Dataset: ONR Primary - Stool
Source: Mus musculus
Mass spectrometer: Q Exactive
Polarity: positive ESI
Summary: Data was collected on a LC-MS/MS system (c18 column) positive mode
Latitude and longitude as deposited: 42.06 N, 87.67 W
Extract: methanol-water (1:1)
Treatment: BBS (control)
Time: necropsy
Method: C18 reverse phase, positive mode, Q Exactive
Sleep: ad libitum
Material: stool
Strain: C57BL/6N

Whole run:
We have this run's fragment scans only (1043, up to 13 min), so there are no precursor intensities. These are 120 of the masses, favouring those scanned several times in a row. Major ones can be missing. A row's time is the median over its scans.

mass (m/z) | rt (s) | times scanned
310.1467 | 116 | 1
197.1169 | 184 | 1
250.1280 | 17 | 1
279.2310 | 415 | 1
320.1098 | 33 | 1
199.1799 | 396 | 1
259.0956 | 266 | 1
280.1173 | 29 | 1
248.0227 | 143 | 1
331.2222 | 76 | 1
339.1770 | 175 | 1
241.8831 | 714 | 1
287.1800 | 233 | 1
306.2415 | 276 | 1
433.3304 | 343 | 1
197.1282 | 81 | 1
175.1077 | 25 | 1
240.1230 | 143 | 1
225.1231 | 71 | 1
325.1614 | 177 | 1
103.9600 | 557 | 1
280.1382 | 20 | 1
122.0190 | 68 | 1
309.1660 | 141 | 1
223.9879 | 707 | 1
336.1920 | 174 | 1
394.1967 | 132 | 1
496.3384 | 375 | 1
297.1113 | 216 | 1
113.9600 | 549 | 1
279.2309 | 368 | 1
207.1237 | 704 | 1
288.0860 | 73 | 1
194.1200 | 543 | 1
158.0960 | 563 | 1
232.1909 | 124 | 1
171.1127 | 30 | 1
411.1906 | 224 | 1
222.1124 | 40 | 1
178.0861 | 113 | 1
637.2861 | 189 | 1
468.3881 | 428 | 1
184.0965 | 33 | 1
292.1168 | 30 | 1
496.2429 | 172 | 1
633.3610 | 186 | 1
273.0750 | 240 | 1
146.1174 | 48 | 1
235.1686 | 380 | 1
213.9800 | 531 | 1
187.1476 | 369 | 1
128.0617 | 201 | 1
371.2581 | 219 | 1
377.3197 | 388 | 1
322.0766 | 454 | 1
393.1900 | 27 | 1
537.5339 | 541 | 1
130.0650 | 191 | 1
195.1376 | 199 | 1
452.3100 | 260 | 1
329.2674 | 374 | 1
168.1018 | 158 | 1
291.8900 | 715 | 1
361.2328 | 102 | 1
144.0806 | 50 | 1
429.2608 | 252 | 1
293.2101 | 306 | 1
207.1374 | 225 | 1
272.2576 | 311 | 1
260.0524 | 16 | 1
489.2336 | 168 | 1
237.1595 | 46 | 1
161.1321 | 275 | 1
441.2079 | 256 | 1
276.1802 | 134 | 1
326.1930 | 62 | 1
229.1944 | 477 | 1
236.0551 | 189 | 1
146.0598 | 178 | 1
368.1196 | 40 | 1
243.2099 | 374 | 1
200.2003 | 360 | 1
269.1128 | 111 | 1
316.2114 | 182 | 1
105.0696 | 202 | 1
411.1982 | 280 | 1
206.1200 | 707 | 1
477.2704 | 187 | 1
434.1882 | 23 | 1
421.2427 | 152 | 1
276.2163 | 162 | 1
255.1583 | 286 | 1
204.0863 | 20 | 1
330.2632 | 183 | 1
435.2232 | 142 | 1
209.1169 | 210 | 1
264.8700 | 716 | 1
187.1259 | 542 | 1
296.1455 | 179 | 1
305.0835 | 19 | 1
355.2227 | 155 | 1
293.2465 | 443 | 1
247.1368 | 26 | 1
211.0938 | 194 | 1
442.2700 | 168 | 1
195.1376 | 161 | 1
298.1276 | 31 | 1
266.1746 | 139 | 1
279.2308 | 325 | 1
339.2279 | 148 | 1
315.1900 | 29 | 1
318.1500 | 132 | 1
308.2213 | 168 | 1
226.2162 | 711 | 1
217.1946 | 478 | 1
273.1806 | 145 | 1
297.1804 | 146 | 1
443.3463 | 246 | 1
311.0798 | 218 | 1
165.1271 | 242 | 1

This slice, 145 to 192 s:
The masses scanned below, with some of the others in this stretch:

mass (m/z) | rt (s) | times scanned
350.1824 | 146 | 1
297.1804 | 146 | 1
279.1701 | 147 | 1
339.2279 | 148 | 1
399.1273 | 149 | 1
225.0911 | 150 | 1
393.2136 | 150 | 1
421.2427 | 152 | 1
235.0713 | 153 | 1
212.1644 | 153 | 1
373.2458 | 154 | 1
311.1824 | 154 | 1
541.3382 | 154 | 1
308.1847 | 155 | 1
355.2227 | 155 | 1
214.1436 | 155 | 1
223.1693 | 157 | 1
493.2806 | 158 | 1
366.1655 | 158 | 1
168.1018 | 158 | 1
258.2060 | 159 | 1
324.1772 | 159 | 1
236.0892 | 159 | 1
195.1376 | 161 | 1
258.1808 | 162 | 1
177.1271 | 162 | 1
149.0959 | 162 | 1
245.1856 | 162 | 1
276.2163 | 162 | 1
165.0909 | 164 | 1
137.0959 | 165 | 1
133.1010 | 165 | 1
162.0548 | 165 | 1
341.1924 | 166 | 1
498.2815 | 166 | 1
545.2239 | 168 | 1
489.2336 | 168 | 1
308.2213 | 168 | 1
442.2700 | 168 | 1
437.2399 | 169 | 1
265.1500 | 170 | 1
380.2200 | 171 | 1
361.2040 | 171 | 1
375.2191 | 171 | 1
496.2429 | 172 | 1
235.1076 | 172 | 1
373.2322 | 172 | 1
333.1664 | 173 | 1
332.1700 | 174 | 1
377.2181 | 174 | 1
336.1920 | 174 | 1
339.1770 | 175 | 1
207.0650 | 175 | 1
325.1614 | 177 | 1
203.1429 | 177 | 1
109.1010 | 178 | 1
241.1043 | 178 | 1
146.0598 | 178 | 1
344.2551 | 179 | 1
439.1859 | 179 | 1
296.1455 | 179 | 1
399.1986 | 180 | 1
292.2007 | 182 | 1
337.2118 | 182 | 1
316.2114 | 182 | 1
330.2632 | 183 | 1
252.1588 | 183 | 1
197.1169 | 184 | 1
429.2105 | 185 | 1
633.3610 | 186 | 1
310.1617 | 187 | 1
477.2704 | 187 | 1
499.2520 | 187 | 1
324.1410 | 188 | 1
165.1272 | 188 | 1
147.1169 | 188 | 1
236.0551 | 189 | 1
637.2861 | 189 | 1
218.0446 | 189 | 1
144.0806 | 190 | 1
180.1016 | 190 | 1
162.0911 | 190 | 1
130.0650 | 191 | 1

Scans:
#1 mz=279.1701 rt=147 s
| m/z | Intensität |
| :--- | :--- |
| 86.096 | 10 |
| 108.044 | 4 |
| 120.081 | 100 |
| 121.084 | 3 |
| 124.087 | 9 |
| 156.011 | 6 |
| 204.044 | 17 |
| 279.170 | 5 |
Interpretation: Likely formula C15H22N2O3 ([M+H]+, ion C15H23N2O3+). Class: Carboxylic acids and derivatives.
Structure candidates for C15H22N2O3 [M+H]+, most likely first:
- H-Phe-Leu-OH, CC(C)CC(NC(=O)C(N)Cc1ccccc1)C(=O)O, p=0.06
- Phenylalanylisoleucine, CCC(C)C(NC(=O)C(N)Cc1ccccc1)C(=O)O, p=0.04
- not listed, p=0.90

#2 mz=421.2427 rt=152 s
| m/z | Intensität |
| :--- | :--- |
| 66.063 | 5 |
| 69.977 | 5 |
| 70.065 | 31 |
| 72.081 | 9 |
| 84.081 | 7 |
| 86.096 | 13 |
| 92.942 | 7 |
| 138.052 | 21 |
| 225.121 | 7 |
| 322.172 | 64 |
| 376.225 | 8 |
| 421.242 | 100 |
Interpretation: Assigned product ions: 322.172 C14H25N3NaO4+, 70.065 C4H8N+. Likely formula C19H34N4O5 ([M+Na]+, ion C19H34N4NaO5+).
Structure candidates for C19H34N4O5 [M+Na]+, most likely first:
- CCC(C)C(NC(=O)C(C)N)C(=O)N1CCCC1C(=O)NC(C(=O)O)C(C)C (in silico), p=0.06
- CCC(C)C(N)C(=O)NC(C)C(=O)N1CCCC1C(=O)NC(C(=O)O)C(C)C (in silico), p=0.05
- CC(C)CC(N)C(=O)NC(C)C(=O)N1CCCC1C(=O)NC(C(=O)O)C(C)C (in silico), p=0.03
- not listed, p=0.86

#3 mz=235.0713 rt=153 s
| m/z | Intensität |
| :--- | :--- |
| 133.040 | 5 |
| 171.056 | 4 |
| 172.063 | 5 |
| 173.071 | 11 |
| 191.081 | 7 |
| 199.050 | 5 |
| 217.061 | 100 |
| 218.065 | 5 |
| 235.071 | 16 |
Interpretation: Likely formula C11H10N2O4 ([M+H]+, ion C11H11N2O4+).

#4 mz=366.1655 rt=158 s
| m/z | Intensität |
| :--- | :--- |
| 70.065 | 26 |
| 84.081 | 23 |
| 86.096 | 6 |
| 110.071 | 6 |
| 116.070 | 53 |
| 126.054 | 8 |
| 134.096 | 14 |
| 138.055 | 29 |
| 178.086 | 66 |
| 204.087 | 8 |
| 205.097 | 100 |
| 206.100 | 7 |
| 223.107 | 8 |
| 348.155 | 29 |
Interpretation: Fragments: 348.155 C17H22N3O5+, 205.097 C11H13N2O2+, 178.086 C10H12NO2+, 138.055 C7H8NO2+, 116.070 C5H10NO2+, 70.065 C4H8N+. Formula only (level 4): C17H23N3O6, [M+H]+.

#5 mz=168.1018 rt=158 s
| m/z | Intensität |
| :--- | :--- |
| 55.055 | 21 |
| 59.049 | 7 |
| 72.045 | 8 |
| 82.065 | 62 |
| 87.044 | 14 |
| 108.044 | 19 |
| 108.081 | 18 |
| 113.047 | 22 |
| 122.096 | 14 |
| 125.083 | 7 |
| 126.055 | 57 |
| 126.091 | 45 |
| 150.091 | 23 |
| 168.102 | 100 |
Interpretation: Assigned ions: 150.091 C9H12NO+, 126.091 C7H12NO+, 126.055 C6H8NO2+, 108.044 C6H6NO+, 82.065 C5H8N+, 55.055 C4H7+. Composition C9H14NO2+; not identified further.

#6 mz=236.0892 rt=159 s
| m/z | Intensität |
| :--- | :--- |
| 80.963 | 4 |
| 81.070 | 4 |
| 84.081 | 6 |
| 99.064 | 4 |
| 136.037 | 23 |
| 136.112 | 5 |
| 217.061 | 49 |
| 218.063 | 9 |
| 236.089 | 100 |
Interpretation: Ion formula probably C10H15NNaO4+. Another ion of the same compound would help confirm this.

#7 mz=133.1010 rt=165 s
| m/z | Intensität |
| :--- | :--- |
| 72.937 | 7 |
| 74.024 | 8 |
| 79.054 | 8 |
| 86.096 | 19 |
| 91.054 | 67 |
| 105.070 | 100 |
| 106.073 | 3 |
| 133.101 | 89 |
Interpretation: Losses from the precursor: C2H4 to 105.070, C3H6 to 91.054. By mass alone: 105.070 C8H9+, 91.054 C7H7+, 79.054 C6H7+. Possible markers: 91.054 (benzyl or tropylium). No formula scored well. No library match.

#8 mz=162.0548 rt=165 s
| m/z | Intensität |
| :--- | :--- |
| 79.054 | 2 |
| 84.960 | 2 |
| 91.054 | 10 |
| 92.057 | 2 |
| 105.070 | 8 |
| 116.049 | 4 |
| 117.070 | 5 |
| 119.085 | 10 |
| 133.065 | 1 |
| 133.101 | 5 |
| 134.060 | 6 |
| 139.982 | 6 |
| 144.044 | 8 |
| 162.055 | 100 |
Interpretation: Losses from the precursor: H2O to 144.044, CO to 134.060, CH2O2 to 116.049. Likely formula C9H7NO2 ([M+H]+, ion C9H8NO2+).

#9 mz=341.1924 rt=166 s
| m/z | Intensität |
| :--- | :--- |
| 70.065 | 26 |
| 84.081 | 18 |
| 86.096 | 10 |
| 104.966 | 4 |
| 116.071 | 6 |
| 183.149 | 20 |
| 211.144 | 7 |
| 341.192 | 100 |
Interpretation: By mass alone: 116.071 C5H10NO2+, 86.096 C5H12N+, 84.081 C5H10N+, 70.065 C4H8N+. Possible markers: 86.096 (leucine or isoleucine immonium), 84.081 (lysine or pipecolate immonium), 70.065 (proline immonium). No formula scored well. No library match.

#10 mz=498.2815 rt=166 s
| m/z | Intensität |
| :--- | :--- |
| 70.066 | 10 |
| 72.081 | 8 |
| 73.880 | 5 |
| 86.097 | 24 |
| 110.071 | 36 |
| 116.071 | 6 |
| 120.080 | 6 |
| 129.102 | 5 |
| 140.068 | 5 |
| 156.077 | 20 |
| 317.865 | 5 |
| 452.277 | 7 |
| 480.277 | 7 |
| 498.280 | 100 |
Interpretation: Losses from the precursor: CH2O2 to 452.277. Ion formula probably C24H40N3O8+. Class: Carboxylic acids and derivatives. A better scan would help confirm this.

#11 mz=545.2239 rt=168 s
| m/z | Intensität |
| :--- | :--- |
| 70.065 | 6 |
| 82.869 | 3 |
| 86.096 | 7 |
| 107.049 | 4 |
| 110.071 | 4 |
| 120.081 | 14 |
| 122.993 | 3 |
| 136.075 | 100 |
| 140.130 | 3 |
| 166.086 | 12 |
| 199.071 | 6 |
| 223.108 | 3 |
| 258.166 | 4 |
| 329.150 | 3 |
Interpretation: Likely formula C26H32N4O9 ([M+H]+, ion C26H33N4O9+). Class: Polypeptides.
Structure candidates for C26H32N4O9 [M+H]+, most likely first:
- NC(CCC(=O)O)C(=O)NC(CO)C(=O)NC(Cc1ccc(O)cc1)C(=O)NC(Cc1ccccc1)C(=O)O (in silico), p=0.19
- not listed, p=0.81

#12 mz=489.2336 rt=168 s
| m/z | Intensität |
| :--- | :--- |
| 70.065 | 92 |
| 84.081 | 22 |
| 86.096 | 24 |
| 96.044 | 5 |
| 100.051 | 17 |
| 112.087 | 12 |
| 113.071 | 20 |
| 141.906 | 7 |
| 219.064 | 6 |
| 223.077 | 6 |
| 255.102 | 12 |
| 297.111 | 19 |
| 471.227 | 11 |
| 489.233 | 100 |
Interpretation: By mass alone: 113.071 C5H9N2O+, 112.087 C5H10N3+, 86.096 C5H12N+, 84.081 C5H10N+, 70.065 C4H8N+. Possible markers: 86.096 (leucine or isoleucine immonium), 84.081 (lysine or pipecolate immonium), 70.065 (proline immonium). Ranked ion formulas (unconfirmed): C24H33N4O7+, score 0.18. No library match.

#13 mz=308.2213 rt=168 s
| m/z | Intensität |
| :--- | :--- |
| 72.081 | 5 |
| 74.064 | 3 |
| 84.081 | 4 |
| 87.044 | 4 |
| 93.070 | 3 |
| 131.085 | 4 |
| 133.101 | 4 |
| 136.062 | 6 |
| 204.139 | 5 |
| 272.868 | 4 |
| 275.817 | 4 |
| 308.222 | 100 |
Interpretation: Fragment formulas: 204.139 C13H18NO+, 72.081 C4H10N+. Likely formula C18H29NO3 ([M+H]+, ion C18H30NO3+).
Structure candidates, most likely first:
- Betaxolol, CC(C)NCC(O)COc1ccc(CCOCC2CC2)cc1 as [M+H]+, p=0.44
- CCN(C)CC1C(=O)OC2C1CCC(C)=CCCC1(C)OC21 as [M+H]+, p=0.04
- Bisoprolol, CC(C)NCC(O)COc1ccc(COCCOC(C)C)cc1 as [M+H-H2O]+, p=0.03
- not listed, p=0.49

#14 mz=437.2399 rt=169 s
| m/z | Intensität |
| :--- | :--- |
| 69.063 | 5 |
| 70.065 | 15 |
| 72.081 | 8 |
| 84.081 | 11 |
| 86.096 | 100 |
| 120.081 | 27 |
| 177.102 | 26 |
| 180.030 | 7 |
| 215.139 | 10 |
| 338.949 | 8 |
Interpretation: Likely formula C21H32N4O6 ([M+H]+, ion C21H33N4O6+).

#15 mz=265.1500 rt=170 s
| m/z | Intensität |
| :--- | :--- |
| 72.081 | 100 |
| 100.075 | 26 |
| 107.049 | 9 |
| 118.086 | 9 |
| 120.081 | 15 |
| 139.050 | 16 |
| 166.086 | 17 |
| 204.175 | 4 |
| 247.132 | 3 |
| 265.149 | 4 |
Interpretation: By mass alone: 120.081 C8H10N+, 118.086 C5H12NO2+, 100.075 C5H10NO+, 72.081 C4H10N+. Ranked ion formulas (unconfirmed): C9H21N4O5+, score 0.64. If right, neutral C9H20N4O5, [M+H]+. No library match.

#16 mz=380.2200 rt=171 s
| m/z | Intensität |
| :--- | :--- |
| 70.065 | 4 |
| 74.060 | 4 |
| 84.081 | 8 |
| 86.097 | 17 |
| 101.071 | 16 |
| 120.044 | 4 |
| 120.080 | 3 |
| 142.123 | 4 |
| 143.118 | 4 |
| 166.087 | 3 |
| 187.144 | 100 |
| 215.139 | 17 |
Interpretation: By mass alone: 101.071 C4H9N2O+, 86.097 C5H12N+, 84.081 C5H10N+. Possible markers: 86.097 (leucine or isoleucine immonium). Ranked ion formulas (unconfirmed): C16H34N3O5S+, score 0.11. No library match.

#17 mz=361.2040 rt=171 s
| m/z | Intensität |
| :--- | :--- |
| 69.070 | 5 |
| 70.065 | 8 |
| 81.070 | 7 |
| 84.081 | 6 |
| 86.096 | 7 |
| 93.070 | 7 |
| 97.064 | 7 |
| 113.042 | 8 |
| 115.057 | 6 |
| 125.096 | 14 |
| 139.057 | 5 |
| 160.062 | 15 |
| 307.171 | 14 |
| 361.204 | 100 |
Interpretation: Ion formula probably C17H30NO7+. The selected precursor is its M+1 isotope peak.

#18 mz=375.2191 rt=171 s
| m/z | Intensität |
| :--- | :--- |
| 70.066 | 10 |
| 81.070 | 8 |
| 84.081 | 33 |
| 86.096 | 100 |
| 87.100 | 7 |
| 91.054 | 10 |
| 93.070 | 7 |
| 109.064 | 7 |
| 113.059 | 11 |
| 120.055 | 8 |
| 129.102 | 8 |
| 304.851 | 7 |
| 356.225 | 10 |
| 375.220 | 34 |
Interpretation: By mass alone: 113.059 C6H9O2+, 91.054 C7H7+, 86.096 C5H12N+, 84.081 C5H10N+, 70.066 C4H8N+. Possible markers: 86.096 (leucine or isoleucine immonium), 84.081 (lysine or pipecolate immonium). No formula scored well. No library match.

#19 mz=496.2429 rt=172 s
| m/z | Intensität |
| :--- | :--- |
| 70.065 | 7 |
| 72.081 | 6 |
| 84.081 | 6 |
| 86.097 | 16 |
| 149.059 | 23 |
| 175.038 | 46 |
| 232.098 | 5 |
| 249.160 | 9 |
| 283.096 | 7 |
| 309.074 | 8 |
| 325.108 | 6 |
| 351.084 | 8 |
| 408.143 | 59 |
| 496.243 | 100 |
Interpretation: Likely formula C27H33N3O6 ([M+H]+, ion C27H34N3O6+). A better scan would help confirm this.
Structure candidates for C27H33N3O6 [M+H]+, most likely first:
- COc1ccc2cc1Oc1cc(cc(OC)c1O)C=CC(=O)NCCCCNCCCNC(=O)C=C2, p=0.06
- COc1cc2ccc1Oc1cc(cc(OC)c1O)C=CC(=O)NCCCCNCCCNC(=O)C=C2 (in silico), p=0.04
- COc1c2ccc(c1OC)Oc1cc(ccc1O)C=CC(=O)NCCCNCCCCNC(=O)C=C2, p=0.03
- not listed, p=0.87

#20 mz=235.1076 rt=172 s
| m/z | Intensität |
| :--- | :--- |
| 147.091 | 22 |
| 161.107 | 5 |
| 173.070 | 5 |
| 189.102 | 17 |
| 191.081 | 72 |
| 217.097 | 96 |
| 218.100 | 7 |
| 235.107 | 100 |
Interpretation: Losses from the precursor: H2O to 217.097, CH2O2 to 189.102. Tentatively 4-(2-hydroxyethyl)-6,7-dimethyl-1H-quinoxaline-2,3-dione, Cc1cc2[nH]c(=O)c(=O)n(CCO)c2cc1C (C12H14N2O3, [M+H]+).
Structure candidates for C12H14N2O3 [M+H]+, most likely first:
- 4-(2-hydroxyethyl)-6,7-dimethyl-1H-quinoxaline-2,3-dione, Cc1cc2[nH]c(=O)c(=O)n(CCO)c2cc1C, p=0.56
- not listed, p=0.44

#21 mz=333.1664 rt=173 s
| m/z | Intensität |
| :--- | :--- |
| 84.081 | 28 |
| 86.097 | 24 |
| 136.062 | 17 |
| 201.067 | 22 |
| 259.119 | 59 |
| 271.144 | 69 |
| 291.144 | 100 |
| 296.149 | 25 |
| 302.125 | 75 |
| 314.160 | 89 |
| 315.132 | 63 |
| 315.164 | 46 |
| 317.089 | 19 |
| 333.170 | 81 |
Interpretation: Losses from the precursor: CH5N to 302.125. Ion formula probably C15H21N6O3+. A better scan would help confirm this.

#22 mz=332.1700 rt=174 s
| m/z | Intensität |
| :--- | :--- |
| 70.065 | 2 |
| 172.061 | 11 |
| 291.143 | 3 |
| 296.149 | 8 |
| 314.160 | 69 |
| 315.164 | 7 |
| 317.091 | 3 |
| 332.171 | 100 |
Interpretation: Ion formula probably C15H26NO7+. Another ion of the same compound would help confirm this.

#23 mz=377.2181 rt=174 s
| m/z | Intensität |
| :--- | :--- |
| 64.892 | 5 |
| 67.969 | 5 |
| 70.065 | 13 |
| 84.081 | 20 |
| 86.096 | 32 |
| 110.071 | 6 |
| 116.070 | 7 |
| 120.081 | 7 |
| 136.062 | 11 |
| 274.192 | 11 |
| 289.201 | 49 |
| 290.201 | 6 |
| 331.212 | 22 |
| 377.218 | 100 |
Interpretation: Losses from the precursor: CH2O2 to 331.212. By mass alone: 120.081 C8H10N+, 116.070 C5H10NO2+, 86.096 C5H12N+, 84.081 C5H10N+, 70.065 C4H8N+. Possible markers: 86.096 (leucine or isoleucine immonium), 84.081 (lysine or pipecolate immonium), 70.065 (proline immonium). Ranked ion formulas (unconfirmed): C19H29N4O4+, score 0.36; C17H34N2O5P+, score 0.09. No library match.

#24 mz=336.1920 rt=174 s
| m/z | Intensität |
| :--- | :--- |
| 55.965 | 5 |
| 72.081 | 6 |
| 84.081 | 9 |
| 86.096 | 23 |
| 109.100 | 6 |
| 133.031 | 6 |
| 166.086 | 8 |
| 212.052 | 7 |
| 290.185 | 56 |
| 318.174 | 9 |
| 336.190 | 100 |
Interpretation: Ion formula probably C17H26N3O4+. A better scan would help confirm this.
Structure candidates for C17H25N3O4 [M+H]+, most likely first:
- Ile-Gly-Phe, CCC(C)C(N)C(=O)NCC(=O)NC(Cc1ccccc1)C(=O)O, p=0.27
- Leu-Gly-Phe, CC(C)CC(N)C(=O)NCC(=O)NC(Cc1ccccc1)C(=O)O, p=0.07
- not listed, p=0.66

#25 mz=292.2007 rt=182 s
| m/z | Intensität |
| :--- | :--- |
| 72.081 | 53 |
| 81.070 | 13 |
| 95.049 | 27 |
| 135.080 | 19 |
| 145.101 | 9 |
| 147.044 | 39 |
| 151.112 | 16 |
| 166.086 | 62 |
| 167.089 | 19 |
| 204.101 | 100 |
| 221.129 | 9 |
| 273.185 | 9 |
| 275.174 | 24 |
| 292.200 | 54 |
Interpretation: Composition C16H26N3O2+; not identified further.

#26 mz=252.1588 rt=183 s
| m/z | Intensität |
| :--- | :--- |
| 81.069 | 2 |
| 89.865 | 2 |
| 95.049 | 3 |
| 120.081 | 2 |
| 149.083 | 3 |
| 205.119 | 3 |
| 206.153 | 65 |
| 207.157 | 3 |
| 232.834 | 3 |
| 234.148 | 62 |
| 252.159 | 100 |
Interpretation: Assigned ions: 234.148 C14H20NO2+, 206.153 C13H20NO+, 95.049 C6H7O+. Composition C14H22NO3+; not identified further.

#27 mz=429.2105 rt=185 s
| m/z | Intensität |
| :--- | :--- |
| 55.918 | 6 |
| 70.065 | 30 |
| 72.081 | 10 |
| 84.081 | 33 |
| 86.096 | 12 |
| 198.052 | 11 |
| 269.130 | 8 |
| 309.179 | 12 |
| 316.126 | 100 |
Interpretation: By mass alone: 86.096 C5H12N+, 84.081 C5H10N+, 72.081 C4H10N+, 70.065 C4H8N+. Possible markers: 84.081 (lysine or pipecolate immonium), 70.065 (proline immonium). No formula scored well. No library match.

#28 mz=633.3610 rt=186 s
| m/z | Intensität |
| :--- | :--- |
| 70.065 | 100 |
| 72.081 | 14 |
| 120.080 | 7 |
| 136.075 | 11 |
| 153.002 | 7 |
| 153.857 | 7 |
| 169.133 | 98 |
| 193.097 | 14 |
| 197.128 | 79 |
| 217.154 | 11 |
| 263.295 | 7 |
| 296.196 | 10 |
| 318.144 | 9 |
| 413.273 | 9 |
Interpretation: Likely formula C31H48N6O8 ([M+H]+, ion C31H49N6O8+). Class: Polypeptides.
Structure candidates for C31H48N6O8 [M+H]+, most likely first:
- CC(C)C(NC(=O)C(NC(=O)C(NC(=O)C1CCCN1C(=O)C(Cc1ccc(O)cc1)NC(=O)CN)C(C)C)C(C)C)C(=O)O (in silico), p=0.22
- not listed, p=0.78

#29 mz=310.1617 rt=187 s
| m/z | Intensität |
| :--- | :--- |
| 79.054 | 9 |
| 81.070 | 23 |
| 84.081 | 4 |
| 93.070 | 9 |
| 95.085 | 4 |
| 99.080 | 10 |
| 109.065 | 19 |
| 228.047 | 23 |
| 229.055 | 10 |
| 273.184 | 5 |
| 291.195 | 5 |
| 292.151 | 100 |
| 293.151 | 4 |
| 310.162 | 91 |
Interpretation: Likely formula C14H25NO5 ([M+Na]+, ion C14H25NNaO5+). Another ion of the same compound would help confirm this.

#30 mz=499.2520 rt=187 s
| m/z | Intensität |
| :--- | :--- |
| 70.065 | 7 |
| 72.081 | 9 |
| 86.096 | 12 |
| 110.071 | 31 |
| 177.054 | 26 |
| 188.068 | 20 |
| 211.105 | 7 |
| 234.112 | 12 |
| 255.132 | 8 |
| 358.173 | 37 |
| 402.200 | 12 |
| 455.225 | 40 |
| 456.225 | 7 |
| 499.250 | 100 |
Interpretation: Likely formula C24H36N4O6 ([M+Na]+, ion C24H36N4NaO6+).
Structure candidates for C24H36N4O6 [M+Na]+, most likely first:
- CCC(C)C(N)C(=O)NC(C(=O)NC(Cc1ccccc1)C(=O)N1CCCC1C(=O)O)C(C)O (in silico), p=0.10
- CCC(C)C(NC(=O)C(N)C(C)O)C(=O)NC(Cc1ccccc1)C(=O)N1CCCC1C(=O)O (in silico), p=0.04
- not listed, p=0.86

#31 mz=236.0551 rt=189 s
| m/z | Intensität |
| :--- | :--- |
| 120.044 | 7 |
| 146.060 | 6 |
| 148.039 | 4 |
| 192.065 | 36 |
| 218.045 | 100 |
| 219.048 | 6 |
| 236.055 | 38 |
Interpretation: Fragment formulas: 218.045 C11H8NO4+, 192.065 C10H10NO3+. Likely formula C11H9NO5 ([M+H]+, ion C11H10NO5+).

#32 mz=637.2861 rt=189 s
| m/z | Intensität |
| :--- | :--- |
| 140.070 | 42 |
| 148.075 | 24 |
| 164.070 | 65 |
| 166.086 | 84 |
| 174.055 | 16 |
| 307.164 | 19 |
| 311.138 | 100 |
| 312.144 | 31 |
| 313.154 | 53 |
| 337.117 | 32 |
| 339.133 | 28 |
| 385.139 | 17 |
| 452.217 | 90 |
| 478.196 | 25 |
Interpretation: Likely formula C33H40N4O9 ([M+H]+, ion C33H41N4O9+). Class: Tetrapyrroles and derivatives.
Structure candidates for C33H40N4O9 [M+H]+, most likely first:
- CC1=C(CCC(=O)O)C(=Cc2[nH]c(CC3NC(=O)C(C(O)CO)=C3C)c(C)c2CCC(=O)O)N=C1C=C1NC(=O)C(C)=C1CCO (in silico), p=0.06
- Cc1c(C=O)[nH]c(Cc2[nH]c3c(c2C)C(=O)C(C(=O)O)C3c2[nH]c(CC3NC(=O)C(CO)C3C)c(C)c2CCC(=O)O)c1CCO (in silico), p=0.05
- not listed, p=0.89

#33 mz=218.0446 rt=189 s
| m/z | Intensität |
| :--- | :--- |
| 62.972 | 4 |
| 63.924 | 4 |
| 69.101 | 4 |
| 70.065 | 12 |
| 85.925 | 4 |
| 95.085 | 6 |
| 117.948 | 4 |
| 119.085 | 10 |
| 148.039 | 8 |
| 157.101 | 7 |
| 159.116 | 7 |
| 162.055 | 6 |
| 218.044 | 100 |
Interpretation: Composition C11H8NO4+; not identified further. Another ion of the same compound would help confirm this.

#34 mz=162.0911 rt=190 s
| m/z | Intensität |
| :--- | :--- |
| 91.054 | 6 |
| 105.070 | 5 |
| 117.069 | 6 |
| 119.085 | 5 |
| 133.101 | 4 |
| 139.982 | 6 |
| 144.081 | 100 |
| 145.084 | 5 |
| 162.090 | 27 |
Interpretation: Composition C10H12NO+; not identified further.

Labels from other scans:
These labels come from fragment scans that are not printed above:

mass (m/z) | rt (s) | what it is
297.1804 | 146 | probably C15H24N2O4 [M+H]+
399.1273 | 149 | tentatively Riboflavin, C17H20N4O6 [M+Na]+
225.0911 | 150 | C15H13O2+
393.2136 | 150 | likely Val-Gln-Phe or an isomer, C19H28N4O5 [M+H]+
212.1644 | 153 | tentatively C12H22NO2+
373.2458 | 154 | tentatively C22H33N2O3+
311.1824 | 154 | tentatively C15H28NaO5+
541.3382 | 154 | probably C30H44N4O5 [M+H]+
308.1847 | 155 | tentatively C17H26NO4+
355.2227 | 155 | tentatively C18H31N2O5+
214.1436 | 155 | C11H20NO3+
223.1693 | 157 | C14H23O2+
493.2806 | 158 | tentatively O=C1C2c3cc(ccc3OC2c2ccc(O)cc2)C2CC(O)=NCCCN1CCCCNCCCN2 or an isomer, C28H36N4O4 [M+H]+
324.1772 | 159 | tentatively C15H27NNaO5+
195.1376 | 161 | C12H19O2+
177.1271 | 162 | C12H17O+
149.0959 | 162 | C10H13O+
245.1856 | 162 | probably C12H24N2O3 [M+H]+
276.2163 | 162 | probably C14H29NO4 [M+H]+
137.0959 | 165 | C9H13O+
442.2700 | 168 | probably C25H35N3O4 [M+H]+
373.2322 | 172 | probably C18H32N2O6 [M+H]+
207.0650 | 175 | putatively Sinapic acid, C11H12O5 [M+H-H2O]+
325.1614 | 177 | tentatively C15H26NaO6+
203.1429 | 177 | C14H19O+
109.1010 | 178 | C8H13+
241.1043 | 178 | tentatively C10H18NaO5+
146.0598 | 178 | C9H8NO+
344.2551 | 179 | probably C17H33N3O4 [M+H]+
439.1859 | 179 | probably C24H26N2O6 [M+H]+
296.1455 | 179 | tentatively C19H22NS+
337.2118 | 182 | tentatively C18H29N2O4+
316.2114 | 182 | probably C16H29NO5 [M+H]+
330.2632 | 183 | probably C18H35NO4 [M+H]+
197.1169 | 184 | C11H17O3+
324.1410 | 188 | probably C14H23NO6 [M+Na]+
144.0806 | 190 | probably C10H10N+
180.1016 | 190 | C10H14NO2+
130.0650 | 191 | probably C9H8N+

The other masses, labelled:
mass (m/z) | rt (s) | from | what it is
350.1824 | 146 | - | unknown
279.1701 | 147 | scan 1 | probably C15H22N2O3 [M+H]+
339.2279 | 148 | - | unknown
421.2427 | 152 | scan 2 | probably C19H34N4O5 [M+Na]+
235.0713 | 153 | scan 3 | probably C11H10N2O4 [M+H]+
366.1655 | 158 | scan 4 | probably C17H23N3O6 [M+H]+
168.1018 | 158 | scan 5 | C9H14NO2+
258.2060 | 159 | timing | probably [M+H-H2O]+ of the molecule that gives 276.2163 (C14H29NO4)
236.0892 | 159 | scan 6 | tentatively C10H15NNaO4+
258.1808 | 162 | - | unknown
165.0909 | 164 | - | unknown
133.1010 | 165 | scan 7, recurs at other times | unknown (perhaps background, or a peak's tail)
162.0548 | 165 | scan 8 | probably C9H7NO2 [M+H]+
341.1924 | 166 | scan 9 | unknown
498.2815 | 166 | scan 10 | tentatively C24H40N3O8+
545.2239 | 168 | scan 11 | probably C26H32N4O9 [M+H]+
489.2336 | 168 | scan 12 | unknown
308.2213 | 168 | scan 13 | probably C18H29NO3 [M+H]+
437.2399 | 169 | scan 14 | probably C21H32N4O6 [M+H]+
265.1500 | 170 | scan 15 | unknown
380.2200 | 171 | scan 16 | unknown
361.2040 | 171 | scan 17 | perhaps an isotope peak of C17H30NO7+
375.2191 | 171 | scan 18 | unknown
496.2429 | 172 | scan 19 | probably C27H33N3O6 [M+H]+
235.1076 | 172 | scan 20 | tentatively 4-(2-hydroxyethyl)-6,7-dimethyl-1H-quinoxaline-2,3-dione, C12H14N2O3 [M+H]+
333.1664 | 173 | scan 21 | tentatively C15H21N6O3+
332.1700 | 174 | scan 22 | tentatively C15H26NO7+
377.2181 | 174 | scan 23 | unknown
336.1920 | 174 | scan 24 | tentatively C17H26N3O4+
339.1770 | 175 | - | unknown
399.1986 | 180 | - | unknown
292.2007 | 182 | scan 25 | C16H26N3O2+
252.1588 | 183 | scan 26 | C14H22NO3+
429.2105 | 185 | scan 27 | unknown
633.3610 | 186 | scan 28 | probably C31H48N6O8 [M+H]+
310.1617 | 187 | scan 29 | probably C14H25NO5 [M+Na]+
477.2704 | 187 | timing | probably [M+H]+ of the molecule that gives 499.2520 (C24H36N4O6)
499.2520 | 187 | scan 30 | probably C24H36N4O6 [M+Na]+
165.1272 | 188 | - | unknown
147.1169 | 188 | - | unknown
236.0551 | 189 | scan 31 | probably C11H9NO5 [M+H]+
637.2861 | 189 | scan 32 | probably C33H40N4O9 [M+H]+
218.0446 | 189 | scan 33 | probably C11H8NO4+
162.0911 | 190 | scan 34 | C10H12NO+

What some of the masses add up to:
- At 162 s, 2 masses probably come from one molecule, C14H29NO4: 276.2163 [M+H]+ and 258.2060 [M+H-H2O]+.
- At 187 s, 2 masses probably come from one molecule, C24H36N4O6: 499.2520 [M+Na]+ and 477.2704 [M+H]+.